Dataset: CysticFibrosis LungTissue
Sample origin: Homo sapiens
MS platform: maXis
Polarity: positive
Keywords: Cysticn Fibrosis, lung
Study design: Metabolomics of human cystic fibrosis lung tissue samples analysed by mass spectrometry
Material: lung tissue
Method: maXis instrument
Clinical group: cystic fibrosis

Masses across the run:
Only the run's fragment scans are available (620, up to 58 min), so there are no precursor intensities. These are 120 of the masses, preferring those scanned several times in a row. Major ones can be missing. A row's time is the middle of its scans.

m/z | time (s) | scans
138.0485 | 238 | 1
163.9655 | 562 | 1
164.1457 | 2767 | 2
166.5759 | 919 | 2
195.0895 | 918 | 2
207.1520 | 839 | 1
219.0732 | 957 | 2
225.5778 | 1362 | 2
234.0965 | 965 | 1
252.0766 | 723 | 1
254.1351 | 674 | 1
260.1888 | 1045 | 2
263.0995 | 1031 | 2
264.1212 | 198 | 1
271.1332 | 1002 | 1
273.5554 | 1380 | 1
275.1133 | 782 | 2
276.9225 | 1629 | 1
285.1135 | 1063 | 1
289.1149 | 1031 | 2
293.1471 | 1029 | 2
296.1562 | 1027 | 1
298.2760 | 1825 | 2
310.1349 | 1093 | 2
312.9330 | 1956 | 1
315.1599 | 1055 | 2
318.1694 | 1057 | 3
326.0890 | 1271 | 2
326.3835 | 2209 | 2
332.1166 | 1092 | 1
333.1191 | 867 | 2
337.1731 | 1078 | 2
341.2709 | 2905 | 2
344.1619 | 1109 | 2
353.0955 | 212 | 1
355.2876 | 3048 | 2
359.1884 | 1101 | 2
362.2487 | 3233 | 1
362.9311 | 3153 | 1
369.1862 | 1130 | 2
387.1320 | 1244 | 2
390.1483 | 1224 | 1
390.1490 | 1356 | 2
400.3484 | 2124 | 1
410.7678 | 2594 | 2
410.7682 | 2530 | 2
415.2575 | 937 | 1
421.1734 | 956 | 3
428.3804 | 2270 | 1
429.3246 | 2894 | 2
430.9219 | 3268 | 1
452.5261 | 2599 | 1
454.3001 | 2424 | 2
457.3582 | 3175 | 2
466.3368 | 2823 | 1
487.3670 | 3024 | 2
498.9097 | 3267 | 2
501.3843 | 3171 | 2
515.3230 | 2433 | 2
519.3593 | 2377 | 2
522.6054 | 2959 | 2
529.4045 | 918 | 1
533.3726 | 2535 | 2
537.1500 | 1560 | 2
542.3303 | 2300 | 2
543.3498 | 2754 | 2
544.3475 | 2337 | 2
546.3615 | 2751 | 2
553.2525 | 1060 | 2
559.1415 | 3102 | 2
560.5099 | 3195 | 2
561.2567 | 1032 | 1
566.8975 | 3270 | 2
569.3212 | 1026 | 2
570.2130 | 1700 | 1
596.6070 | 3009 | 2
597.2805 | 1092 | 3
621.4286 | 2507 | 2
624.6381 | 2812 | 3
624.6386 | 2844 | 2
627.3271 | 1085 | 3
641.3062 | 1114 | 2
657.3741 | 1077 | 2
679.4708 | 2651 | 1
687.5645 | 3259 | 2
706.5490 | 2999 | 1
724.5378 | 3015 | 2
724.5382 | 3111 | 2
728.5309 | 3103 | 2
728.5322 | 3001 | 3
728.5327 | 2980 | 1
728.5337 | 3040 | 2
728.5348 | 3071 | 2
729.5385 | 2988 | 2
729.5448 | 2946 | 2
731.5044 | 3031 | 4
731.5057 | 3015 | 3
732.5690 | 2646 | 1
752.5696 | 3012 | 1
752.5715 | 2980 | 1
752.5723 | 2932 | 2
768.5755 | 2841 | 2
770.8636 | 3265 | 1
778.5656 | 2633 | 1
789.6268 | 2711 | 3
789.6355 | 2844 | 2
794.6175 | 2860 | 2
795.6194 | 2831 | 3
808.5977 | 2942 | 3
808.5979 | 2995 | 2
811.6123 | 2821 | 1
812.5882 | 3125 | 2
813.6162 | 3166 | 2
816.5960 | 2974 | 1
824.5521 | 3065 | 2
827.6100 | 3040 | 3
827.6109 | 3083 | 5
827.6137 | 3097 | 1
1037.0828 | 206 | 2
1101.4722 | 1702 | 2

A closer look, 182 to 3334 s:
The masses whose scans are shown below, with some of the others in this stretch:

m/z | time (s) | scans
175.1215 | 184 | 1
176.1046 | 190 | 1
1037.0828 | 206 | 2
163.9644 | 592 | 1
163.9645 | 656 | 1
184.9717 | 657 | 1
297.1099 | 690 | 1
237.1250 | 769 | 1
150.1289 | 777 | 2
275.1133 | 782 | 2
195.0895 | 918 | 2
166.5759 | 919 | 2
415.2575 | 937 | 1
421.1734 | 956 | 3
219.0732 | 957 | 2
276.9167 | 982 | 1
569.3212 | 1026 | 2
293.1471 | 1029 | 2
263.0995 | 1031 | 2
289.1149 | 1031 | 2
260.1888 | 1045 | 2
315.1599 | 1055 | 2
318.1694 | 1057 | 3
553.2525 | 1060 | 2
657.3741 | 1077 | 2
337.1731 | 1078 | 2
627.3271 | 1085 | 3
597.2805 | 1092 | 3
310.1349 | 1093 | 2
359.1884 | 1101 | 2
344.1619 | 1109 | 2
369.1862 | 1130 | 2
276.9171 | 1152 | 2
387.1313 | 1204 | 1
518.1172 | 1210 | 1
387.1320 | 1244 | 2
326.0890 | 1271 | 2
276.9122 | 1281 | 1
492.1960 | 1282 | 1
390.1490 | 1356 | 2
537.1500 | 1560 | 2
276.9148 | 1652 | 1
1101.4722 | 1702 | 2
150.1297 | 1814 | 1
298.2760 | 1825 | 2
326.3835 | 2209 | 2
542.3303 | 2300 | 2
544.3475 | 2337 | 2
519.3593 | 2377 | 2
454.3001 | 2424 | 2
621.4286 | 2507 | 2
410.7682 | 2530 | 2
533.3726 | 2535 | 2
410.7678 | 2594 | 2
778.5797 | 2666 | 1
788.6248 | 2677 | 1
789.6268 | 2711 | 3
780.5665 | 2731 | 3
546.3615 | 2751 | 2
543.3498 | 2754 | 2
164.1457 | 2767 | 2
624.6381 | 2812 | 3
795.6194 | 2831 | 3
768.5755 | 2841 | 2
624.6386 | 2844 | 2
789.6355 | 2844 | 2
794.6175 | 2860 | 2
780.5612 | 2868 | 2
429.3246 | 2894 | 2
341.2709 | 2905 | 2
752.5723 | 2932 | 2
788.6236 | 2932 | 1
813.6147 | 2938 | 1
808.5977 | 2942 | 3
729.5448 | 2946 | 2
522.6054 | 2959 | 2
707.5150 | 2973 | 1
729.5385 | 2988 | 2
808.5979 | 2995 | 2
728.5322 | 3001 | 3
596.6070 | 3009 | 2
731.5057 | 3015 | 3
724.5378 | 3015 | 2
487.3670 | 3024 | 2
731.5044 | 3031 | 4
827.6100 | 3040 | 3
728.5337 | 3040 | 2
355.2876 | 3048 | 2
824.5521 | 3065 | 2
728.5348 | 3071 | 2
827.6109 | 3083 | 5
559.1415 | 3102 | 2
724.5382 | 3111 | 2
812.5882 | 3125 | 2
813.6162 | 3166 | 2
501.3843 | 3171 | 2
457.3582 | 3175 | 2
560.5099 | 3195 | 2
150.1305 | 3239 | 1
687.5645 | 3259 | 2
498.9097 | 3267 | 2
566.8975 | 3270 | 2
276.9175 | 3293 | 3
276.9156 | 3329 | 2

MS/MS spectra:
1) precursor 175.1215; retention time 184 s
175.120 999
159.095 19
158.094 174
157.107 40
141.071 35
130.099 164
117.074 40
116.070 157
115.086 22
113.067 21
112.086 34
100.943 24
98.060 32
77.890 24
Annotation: [M+H]+ of C6H14N4O2, probably Arginine, NC(N)=NCCCC(N)C(=O)O. Class: Carboxylic acids and derivatives.
Chance of each structure for C6H14N4O2 [M+H]+:
- Arginine, NC(N)=NCCCC(N)C(=O)O 0.84
- none of these 0.16
Peak formulas, by exact mass:
- m/z 175.120 precursor
- m/z 158.094 C6H12N3O2+ (loss of NH3)
- m/z 157.107 C6H13N4O+ (loss of H2O)
- m/z 130.099 C5H12N3O+ (loss of CH3NO)
- m/z 116.070 C5H10NO2+ from *CCCC(N)C(=O)O
- m/z 115.086 C5H11N2O+ (loss of CH4N2O)
- m/z 112.086 C5H10N3+ (loss of CH5NO2)
- m/z 98.060 C5H8NO+ (loss of CH7N3O)

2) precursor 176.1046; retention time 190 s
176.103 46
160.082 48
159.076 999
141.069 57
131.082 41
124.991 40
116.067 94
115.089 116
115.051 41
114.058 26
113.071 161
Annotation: [M+H]+ of C6H13N3O3, probably Citrulline, NC(=O)NCCCC(N)C(=O)O.
Chance of each structure for C6H13N3O3 [M+H]+:
- Citrulline, NC(=O)NCCCC(N)C(=O)O 0.89
- none of these 0.11
Peak formulas, by exact mass:
- m/z 176.103 precursor
- m/z 159.076 C6H11N2O3+ (loss of NH3)
- m/z 131.082 C5H11N2O2+ (loss of CH3NO)
- m/z 115.051 C4H7N2O2+ (loss of C2H7NO)
- m/z 113.071 C5H9N2O+ (loss of CH5NO2)

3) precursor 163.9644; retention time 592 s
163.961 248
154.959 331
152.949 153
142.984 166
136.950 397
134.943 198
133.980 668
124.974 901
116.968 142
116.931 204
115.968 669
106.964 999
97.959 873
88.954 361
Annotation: Reads as inorganic or metal-containing ion.

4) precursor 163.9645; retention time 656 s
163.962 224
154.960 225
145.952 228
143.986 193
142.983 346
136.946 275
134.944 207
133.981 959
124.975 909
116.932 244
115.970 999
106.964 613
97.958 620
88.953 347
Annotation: Reads as inorganic or metal-containing ion.

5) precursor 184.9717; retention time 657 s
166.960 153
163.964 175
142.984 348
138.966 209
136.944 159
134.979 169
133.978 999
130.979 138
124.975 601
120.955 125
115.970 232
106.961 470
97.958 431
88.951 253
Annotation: Reads as inorganic or metal-containing ion.

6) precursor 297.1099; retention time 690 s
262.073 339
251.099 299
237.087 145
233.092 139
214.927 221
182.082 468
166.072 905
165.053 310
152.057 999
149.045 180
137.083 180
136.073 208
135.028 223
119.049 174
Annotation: Tentative composition C13H17N2O6+.
Chance of each structure for C13H16N2O6 [M+H]+:
- Aspartyltyrosine, NC(CC(=O)O)C(=O)NC(Cc1ccc(O)cc1)C(=O)O 0.34
- NC(CC(=O)NC(Cc1ccc(O)cc1)C(=O)O)C(=O)O 0.06
- none of these 0.60
Peak formulas, by exact mass:
- m/z 262.073 C13H12NO5+ (loss of H2O + NH3)
- m/z 237.087 C11H13N2O4+ (loss of C2H4O2)
- m/z 233.092 C12H13N2O3+ (loss of CH2O2 + H2O)
- m/z 182.082 C9H12NO3+ (loss of C4H5NO3)
- m/z 166.072 C5H12NO5+ (loss of C8H5NO)
- m/z 165.053 C9H9O3+ (loss of C4H8N2O3)
- m/z 149.045 C5H9O5+ (loss of C8H8N2O)
- m/z 135.028 C4H7O5+ (loss of C9H10N2O)
- m/z 119.049 C8H7O+ (loss of C5H10N2O5)

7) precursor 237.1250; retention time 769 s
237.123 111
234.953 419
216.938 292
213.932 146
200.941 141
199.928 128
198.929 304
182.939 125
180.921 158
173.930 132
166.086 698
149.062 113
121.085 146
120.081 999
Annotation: Likely formula C12H16N2O3 ([M+H]+, ion C12H17N2O3+).

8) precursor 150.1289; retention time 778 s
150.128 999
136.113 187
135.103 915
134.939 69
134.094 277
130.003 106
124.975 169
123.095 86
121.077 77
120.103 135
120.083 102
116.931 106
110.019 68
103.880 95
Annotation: Tentative composition C10H16N+. This scan alone may not settle the call.
Peak formulas, by exact mass:
- m/z 150.128 precursor
- m/z 136.113 C9H14N+ (loss of CH2)

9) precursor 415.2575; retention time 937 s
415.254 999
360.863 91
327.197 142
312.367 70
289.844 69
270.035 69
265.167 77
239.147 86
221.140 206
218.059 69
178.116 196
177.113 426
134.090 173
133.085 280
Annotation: [M+H]+ of C18H38O10, probably Nonaethylene glycol, OCCOCCOCCOCCOCCOCCOCCOCCOCCO.

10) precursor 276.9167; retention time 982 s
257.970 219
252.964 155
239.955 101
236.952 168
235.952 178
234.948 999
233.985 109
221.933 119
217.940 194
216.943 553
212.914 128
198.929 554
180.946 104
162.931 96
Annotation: Reads as inorganic or metal-containing ion.

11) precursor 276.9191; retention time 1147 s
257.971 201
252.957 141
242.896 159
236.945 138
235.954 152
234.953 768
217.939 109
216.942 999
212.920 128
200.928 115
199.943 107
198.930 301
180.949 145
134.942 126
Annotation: Reads as inorganic or metal-containing ion.

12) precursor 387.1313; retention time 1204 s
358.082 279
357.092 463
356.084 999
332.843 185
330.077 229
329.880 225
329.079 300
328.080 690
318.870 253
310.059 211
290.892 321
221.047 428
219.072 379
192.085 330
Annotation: Axitinib, CNC(=O)c1ccccc1Sc1ccc2c(C=Cc3ccccn3)[nH]nc2c1; C22H18N4OS, [M+H]+. No standard was run.

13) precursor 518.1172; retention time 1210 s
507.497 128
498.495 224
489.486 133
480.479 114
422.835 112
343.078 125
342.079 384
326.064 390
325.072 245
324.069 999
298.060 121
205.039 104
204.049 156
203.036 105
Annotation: Tentative composition C24H22ClFN3O7+.
Chance of each structure for C24H21ClFN3O7 [M+H]+:
- 1-hydroxymidazolam beta-glucuronide, O=C(O)C1OC(OCc2ncc3n2-c2ccc(Cl)cc2C(c2ccccc2F)=NC3)C(O)C(O)C1O 0.40
- O=C(O)C1OC(OCc2cnc3n2-c2ccc(Cl)cc2C(c2ccccc2F)=NC3)C(O)C(O)C1O 0.10
- 4-hydroxymidazolam beta-glucuronide, Cc1ncc2n1-c1ccc(Cl)cc1C(c1ccccc1F)=NC2OC1OC(C(=O)O)C(O)C(O)C1O 0.09
- none of these 0.41
Peak formulas, by exact mass:
- m/z 204.049 C7H10NO6+

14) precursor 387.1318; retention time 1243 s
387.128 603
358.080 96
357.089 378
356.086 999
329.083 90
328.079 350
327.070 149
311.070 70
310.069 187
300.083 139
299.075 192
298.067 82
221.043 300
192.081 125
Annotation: [M+H]+ of C22H18N4OS, probably Axitinib, CNC(=O)c1ccccc1Sc1ccc2c(C=Cc3ccccn3)[nH]nc2c1. Class: Thioethers.
Chance of each structure for C22H18N4OS [M+H]+:
- Axitinib, CNC(=O)c1ccccc1Sc1ccc2c(C=Cc3ccccn3)[nH]nc2c1 0.79
- none of these 0.21
Peak formulas, by exact mass:
- m/z 387.128 precursor
- m/z 356.086 C21H14N3OS+ (loss of CH5N)
- m/z 328.079 C21H14NOS+ (loss of CH5N3)
- m/z 327.070 C19H11N4S+ (loss of C3H8O)
- m/z 310.069 C21H12NS+ (loss of CH7N3O)
- m/z 300.083 C20H14NS+ (loss of C2H5N3O)
- m/z 298.067 C20H12NS+ (loss of C2H7N3O)
- m/z 221.043 C15H9S+ (loss of C7H10N4O)
- m/z 192.081 C14H10N+ (loss of C8H9N3OS)

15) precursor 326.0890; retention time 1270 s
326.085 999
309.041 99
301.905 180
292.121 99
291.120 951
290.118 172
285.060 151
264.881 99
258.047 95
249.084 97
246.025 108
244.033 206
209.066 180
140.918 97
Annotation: [M+H]+ of C18H13ClFN3; best candidate, uncertain: Midazolam, Cc1ncc2n1-c1ccc(Cl)cc1C(c1ccccc1F)=NC2.
Chance of each structure for C18H13ClFN3 [M+H]+:
- Midazolam, Cc1ncc2n1-c1ccc(Cl)cc1C(c1ccccc1F)=NC2 0.58
- none of these 0.42
Peak formulas, by exact mass:
- m/z 326.085 precursor
- m/z 285.060 C16H11ClFN2+ (loss of C2H3N)
- m/z 258.047 C15H10ClFN+ (loss of C3H4N2)
- m/z 249.084 C16H10FN2+ (loss of C2H4ClN)
- m/z 246.025 C12H6ClFN3+ (loss of C6H8)
- m/z 244.033 C14H8ClFN+ (loss of C4H6N2)

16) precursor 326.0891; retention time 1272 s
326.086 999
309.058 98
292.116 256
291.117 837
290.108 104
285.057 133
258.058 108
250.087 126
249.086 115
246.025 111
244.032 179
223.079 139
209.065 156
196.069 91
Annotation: Midazolam, Cc1ncc2n1-c1ccc(Cl)cc1C(c1ccccc1F)=NC2; C18H13ClFN3, [M+H]+. No standard was run.
Chance of each structure for C18H13ClFN3 [M+H]+:
- Midazolam, Cc1ncc2n1-c1ccc(Cl)cc1C(c1ccccc1F)=NC2 1.00
- none of these 0.00
Peak formulas, by exact mass:
- m/z 326.086 precursor
- m/z 309.058 C18H11ClFN2+ (loss of NH3)
- m/z 290.108 C18H13FN3+ (loss of HCl)
- m/z 285.057 C16H11ClFN2+ (loss of C2H3N)
- m/z 246.025 C12H6ClFN3+ (loss of C6H8)
- m/z 244.032 C14H8ClFN+ (loss of C4H6N2)

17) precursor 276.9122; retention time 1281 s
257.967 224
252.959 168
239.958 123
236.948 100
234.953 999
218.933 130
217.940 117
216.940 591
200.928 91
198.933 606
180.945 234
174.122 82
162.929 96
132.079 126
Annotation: Reads as inorganic or metal-containing ion.

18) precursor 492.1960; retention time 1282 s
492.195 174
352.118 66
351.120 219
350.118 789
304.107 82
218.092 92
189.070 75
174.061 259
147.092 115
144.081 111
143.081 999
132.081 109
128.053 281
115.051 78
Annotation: [M+H]+ of C22H29N5O6S, probably CCN1CCN(C(=O)NC(C(=O)NCC2NC(C(=O)O)C(C)(C)S2)c2ccccc2)C(=O)C1=O.
Chance of each structure for C22H29N5O6S [M+H]+:
- CCN1CCN(C(=O)NC(C(=O)NCC2NC(C(=O)O)C(C)(C)S2)c2ccccc2)C(=O)C1=O 0.75
- none of these 0.25
Peak formulas, by exact mass:
- m/z 492.195 precursor
- m/z 218.092 C11H12N3O2+
- m/z 147.092 C9H11N2+
- m/z 144.081 C10H10N+
- m/z 143.081 C6H11N2O2+ from *N1CCN(CC)C(=O)C1=O
- m/z 132.081 C9H10N+
- m/z 128.053 C6H10NS+
- m/z 115.051 C4H7N2O2+

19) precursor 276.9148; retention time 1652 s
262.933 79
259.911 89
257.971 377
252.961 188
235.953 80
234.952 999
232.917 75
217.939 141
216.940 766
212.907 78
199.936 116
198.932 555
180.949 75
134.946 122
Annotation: Reads as inorganic or metal-containing ion.

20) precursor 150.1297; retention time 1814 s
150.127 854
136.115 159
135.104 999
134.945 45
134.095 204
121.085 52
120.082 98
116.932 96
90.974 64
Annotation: Tentative composition C10H16N+.
Peak formulas, by exact mass:
- m/z 150.127 precursor
- m/z 134.095 C9H12N+ (loss of CH4)
- m/z 120.082 C8H10N+ (loss of C2H6)

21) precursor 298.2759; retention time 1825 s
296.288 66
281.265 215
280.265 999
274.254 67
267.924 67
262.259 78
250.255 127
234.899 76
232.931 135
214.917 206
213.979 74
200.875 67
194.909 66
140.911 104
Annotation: The ion is C18H36NO2+.
Peak formulas, by exact mass:
- m/z 280.265 C18H34NO+ (loss of H2O)
- m/z 250.255 C17H32N+ (loss of CH4O2)

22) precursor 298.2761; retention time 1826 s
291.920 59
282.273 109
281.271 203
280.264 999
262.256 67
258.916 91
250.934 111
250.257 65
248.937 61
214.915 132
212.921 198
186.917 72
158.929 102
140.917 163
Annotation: Tentative composition C18H36NO2+.
Peak formulas, by exact mass:
- m/z 280.264 C18H34NO+ (loss of H2O)
- m/z 262.256 C18H32N+ (loss of 2 H2O)

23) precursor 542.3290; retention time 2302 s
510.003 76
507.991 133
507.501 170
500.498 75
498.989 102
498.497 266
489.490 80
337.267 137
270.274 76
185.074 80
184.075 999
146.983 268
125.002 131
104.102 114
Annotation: Tentative composition C28H49NO7P+.
Peak formulas, by exact mass:
- m/z 146.983 C4H4O4P+

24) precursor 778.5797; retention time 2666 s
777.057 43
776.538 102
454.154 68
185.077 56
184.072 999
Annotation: Tentative composition C45H81NO7P+.
Peak formulas, by exact mass:
- m/z 184.072 C5H15NO4P+

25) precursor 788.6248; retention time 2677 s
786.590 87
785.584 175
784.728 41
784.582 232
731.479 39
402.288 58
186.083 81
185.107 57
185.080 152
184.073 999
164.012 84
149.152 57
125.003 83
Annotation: Likely formula C44H86NO8P ([M+H]+, ion C44H87NO8P+). Class: Glycerophospholipids.
Peak formulas, by exact mass:
- m/z 185.080 C9H13O4+
- m/z 184.073 C5H15NO4P+

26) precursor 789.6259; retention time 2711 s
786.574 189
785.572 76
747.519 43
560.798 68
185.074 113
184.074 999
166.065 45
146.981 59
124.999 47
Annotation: Tentatively the lipid PC 36:1 (C44H86NO8P, [M+H]+). What was isolated is the M+1 isotope of that ion.

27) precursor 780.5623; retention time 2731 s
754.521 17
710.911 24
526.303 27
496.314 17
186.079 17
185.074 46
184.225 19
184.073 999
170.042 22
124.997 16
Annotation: Likely formula C44H78NO8P ([M+H]+, ion C44H79NO8P+).
Peak formulas, by exact mass:
- m/z 184.073 C5H15NO4P+

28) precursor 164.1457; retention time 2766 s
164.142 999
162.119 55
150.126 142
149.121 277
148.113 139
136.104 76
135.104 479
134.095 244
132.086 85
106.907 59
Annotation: Likely formula C11H17N ([M+H]+, ion C11H18N+).
Peak formulas, by exact mass:
- m/z 164.142 precursor
- m/z 150.126 C10H16N+ (loss of CH2)
- m/z 148.113 C10H14N+ (loss of CH4)
- m/z 134.095 C9H12N+ (loss of C2H6)

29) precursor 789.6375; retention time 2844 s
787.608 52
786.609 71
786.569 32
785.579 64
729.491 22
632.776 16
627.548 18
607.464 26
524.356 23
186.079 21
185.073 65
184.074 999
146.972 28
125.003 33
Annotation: Tentative composition C44H90N2O7P+.

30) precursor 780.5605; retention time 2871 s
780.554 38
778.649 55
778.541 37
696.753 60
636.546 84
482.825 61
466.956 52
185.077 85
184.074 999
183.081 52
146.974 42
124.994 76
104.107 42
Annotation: Lipid PC 36:5 (C44H78NO8P, [M+H]+); chains and positions are not fixed.
Peak formulas, by exact mass:
- m/z 780.554 precursor
- m/z 183.081 C13H11O+
- m/z 104.107 C5H14NO+

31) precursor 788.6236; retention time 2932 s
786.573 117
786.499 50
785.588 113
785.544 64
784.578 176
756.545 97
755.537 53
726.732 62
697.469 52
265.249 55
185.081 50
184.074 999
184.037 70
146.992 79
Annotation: Likely formula C44H86NO8P ([M+H]+, ion C44H87NO8P+). Class: Glycerophospholipids.
Peak formulas, by exact mass:
- m/z 185.081 C9H13O4+
- m/z 184.074 C5H15NO4P+
- m/z 184.037 C4H11NO5P+

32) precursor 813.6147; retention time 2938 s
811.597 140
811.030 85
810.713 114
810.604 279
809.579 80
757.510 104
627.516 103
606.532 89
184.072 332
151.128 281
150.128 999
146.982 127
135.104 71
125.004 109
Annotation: Tentative composition C45H86N2O8P+.
Peak formulas, by exact mass:
- m/z 184.072 C5H15NO4P+
- m/z 150.128 C10H16N+

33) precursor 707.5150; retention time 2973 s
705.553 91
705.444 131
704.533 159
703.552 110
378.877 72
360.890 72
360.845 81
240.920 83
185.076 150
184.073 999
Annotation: Tentative composition C40H72N2O6P+.
Peak formulas, by exact mass:
- m/z 184.073 C5H15NO4P+

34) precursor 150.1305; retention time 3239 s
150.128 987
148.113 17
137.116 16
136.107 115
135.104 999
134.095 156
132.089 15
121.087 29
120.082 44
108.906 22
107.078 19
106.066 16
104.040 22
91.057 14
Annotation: Tentative composition C10H16N+.
Peak formulas, by exact mass:
- m/z 150.128 precursor
- m/z 134.095 C9H12N+ (loss of CH4)
- m/z 120.082 C8H10N+ (loss of C2H6)

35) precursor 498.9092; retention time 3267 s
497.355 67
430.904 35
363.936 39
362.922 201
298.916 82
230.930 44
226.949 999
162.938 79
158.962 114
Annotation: Reads as inorganic or metal-containing ion.

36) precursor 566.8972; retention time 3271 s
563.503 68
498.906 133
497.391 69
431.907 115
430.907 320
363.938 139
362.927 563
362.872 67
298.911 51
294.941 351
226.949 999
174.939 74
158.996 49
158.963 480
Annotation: Reads as inorganic or metal-containing ion.

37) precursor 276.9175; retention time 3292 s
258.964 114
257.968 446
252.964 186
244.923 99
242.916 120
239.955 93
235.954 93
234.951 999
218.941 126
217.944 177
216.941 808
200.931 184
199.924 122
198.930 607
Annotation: Reads as inorganic or metal-containing ion.

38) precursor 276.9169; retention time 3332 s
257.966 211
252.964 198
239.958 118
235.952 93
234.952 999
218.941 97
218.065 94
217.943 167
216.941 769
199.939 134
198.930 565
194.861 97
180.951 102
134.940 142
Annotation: Reads as inorganic or metal-containing ion.

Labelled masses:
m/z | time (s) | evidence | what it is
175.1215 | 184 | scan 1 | likely Arginine, C6H14N4O2 [M+H]+
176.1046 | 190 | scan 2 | likely Citrulline, C6H13N3O3 [M+H]+
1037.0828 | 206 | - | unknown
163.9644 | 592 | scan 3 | probably an inorganic or metal-containing ion
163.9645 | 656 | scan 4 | probably an inorganic or metal-containing ion
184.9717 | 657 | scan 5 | probably an inorganic or metal-containing ion
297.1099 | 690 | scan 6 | tentatively C13H17N2O6+
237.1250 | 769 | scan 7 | probably C12H16N2O3 [M+H]+
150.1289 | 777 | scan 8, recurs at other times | tentatively C10H16N+ (perhaps background, or a peak's tail)
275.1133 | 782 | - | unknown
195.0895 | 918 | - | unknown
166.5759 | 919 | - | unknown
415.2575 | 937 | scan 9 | likely Nonaethylene glycol, C18H38O10 [M+H]+, usually a lab contaminant
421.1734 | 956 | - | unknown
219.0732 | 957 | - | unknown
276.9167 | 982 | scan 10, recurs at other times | probably an inorganic or metal-containing ion (perhaps background, or a peak's tail)
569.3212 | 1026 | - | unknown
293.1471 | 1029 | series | probably a PEG-type polymer or detergent, in a series 44.026 Da apart in neutral mass
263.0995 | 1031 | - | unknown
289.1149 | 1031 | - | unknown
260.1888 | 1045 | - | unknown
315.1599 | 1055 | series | probably a PEG-type polymer or detergent, in a series 44.026 Da apart in neutral mass
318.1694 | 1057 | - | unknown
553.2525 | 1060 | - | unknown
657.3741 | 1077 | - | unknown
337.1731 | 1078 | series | probably a PEG-type polymer or detergent, in a series 44.026 Da apart in neutral mass
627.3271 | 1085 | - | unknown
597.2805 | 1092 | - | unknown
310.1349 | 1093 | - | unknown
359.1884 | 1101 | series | probably a PEG-type polymer or detergent, in a series 44.026 Da apart in neutral mass
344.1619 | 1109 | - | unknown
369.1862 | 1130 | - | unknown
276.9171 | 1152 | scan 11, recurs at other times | probably an inorganic or metal-containing ion (perhaps background, or a peak's tail)
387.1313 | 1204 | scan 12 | likely Axitinib, C22H18N4OS [M+H]+
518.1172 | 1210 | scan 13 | tentatively C24H22ClFN3O7+
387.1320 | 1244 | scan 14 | likely Axitinib, C22H18N4OS [M+H]+
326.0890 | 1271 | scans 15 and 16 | Midazolam, C18H13ClFN3 [M+H]+
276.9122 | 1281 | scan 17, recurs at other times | probably an inorganic or metal-containing ion (perhaps background, or a peak's tail)
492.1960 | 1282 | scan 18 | likely CCN1CCN(C(=O)NC(C(=O)NCC2NC(C(=O)O)C(C)(C)S2)c2ccccc2)C(=O)C1=O, C22H29N5O6S [M+H]+
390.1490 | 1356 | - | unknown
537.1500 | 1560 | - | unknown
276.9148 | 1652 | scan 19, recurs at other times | probably an inorganic or metal-containing ion (perhaps background, or a peak's tail)
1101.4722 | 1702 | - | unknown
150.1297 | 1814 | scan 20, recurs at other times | tentatively C10H16N+ (perhaps background, or a peak's tail)
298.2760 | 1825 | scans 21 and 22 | C18H36NO2+
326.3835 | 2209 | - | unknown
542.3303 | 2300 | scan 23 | tentatively C28H49NO7P+
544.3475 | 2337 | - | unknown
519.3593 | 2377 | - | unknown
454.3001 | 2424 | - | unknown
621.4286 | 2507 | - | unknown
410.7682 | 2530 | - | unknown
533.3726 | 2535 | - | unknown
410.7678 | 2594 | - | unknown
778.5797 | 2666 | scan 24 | tentatively C45H81NO7P+
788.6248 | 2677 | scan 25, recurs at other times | probably C44H86NO8P [M+H]+ (perhaps background, or a peak's tail)
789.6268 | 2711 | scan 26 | perhaps an isotope peak of C44H87NO8P+
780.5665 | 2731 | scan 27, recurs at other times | probably C44H78NO8P [M+H]+ (perhaps background, or a peak's tail)
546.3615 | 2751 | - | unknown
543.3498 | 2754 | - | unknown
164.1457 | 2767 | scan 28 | probably C11H17N [M+H]+
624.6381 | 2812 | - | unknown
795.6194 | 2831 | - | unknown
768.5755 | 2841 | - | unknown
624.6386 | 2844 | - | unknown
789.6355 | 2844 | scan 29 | tentatively C44H90N2O7P+
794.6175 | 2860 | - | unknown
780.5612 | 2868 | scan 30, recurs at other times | PC 36:5, C44H78NO8P [M+H]+ (perhaps background, or a peak's tail)
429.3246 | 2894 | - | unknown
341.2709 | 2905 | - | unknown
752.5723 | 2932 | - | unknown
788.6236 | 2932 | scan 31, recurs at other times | probably C44H86NO8P [M+H]+ (perhaps background, or a peak's tail)
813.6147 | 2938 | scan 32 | tentatively C45H86N2O8P+
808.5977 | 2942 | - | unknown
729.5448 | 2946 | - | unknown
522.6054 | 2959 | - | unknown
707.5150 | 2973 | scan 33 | tentatively C40H72N2O6P+
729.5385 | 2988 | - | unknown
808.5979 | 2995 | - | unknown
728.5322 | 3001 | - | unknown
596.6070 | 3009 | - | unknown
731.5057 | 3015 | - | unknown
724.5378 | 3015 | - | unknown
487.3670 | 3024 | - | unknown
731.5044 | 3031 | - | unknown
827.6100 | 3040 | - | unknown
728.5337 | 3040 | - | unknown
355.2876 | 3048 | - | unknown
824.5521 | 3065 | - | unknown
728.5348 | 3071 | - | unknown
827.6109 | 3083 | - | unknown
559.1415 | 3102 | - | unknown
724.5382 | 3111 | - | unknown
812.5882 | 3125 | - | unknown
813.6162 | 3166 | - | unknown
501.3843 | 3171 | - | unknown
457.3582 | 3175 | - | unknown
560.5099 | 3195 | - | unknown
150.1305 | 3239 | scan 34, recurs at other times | tentatively C10H16N+ (perhaps background, or a peak's tail)
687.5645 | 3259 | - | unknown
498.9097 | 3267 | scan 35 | probably an inorganic or metal-containing ion
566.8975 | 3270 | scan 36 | probably an inorganic or metal-containing ion
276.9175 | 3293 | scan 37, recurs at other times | probably an inorganic or metal-containing ion (perhaps background, or a peak's tail)
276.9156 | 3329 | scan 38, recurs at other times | probably an inorganic or metal-containing ion (perhaps background, or a peak's tail)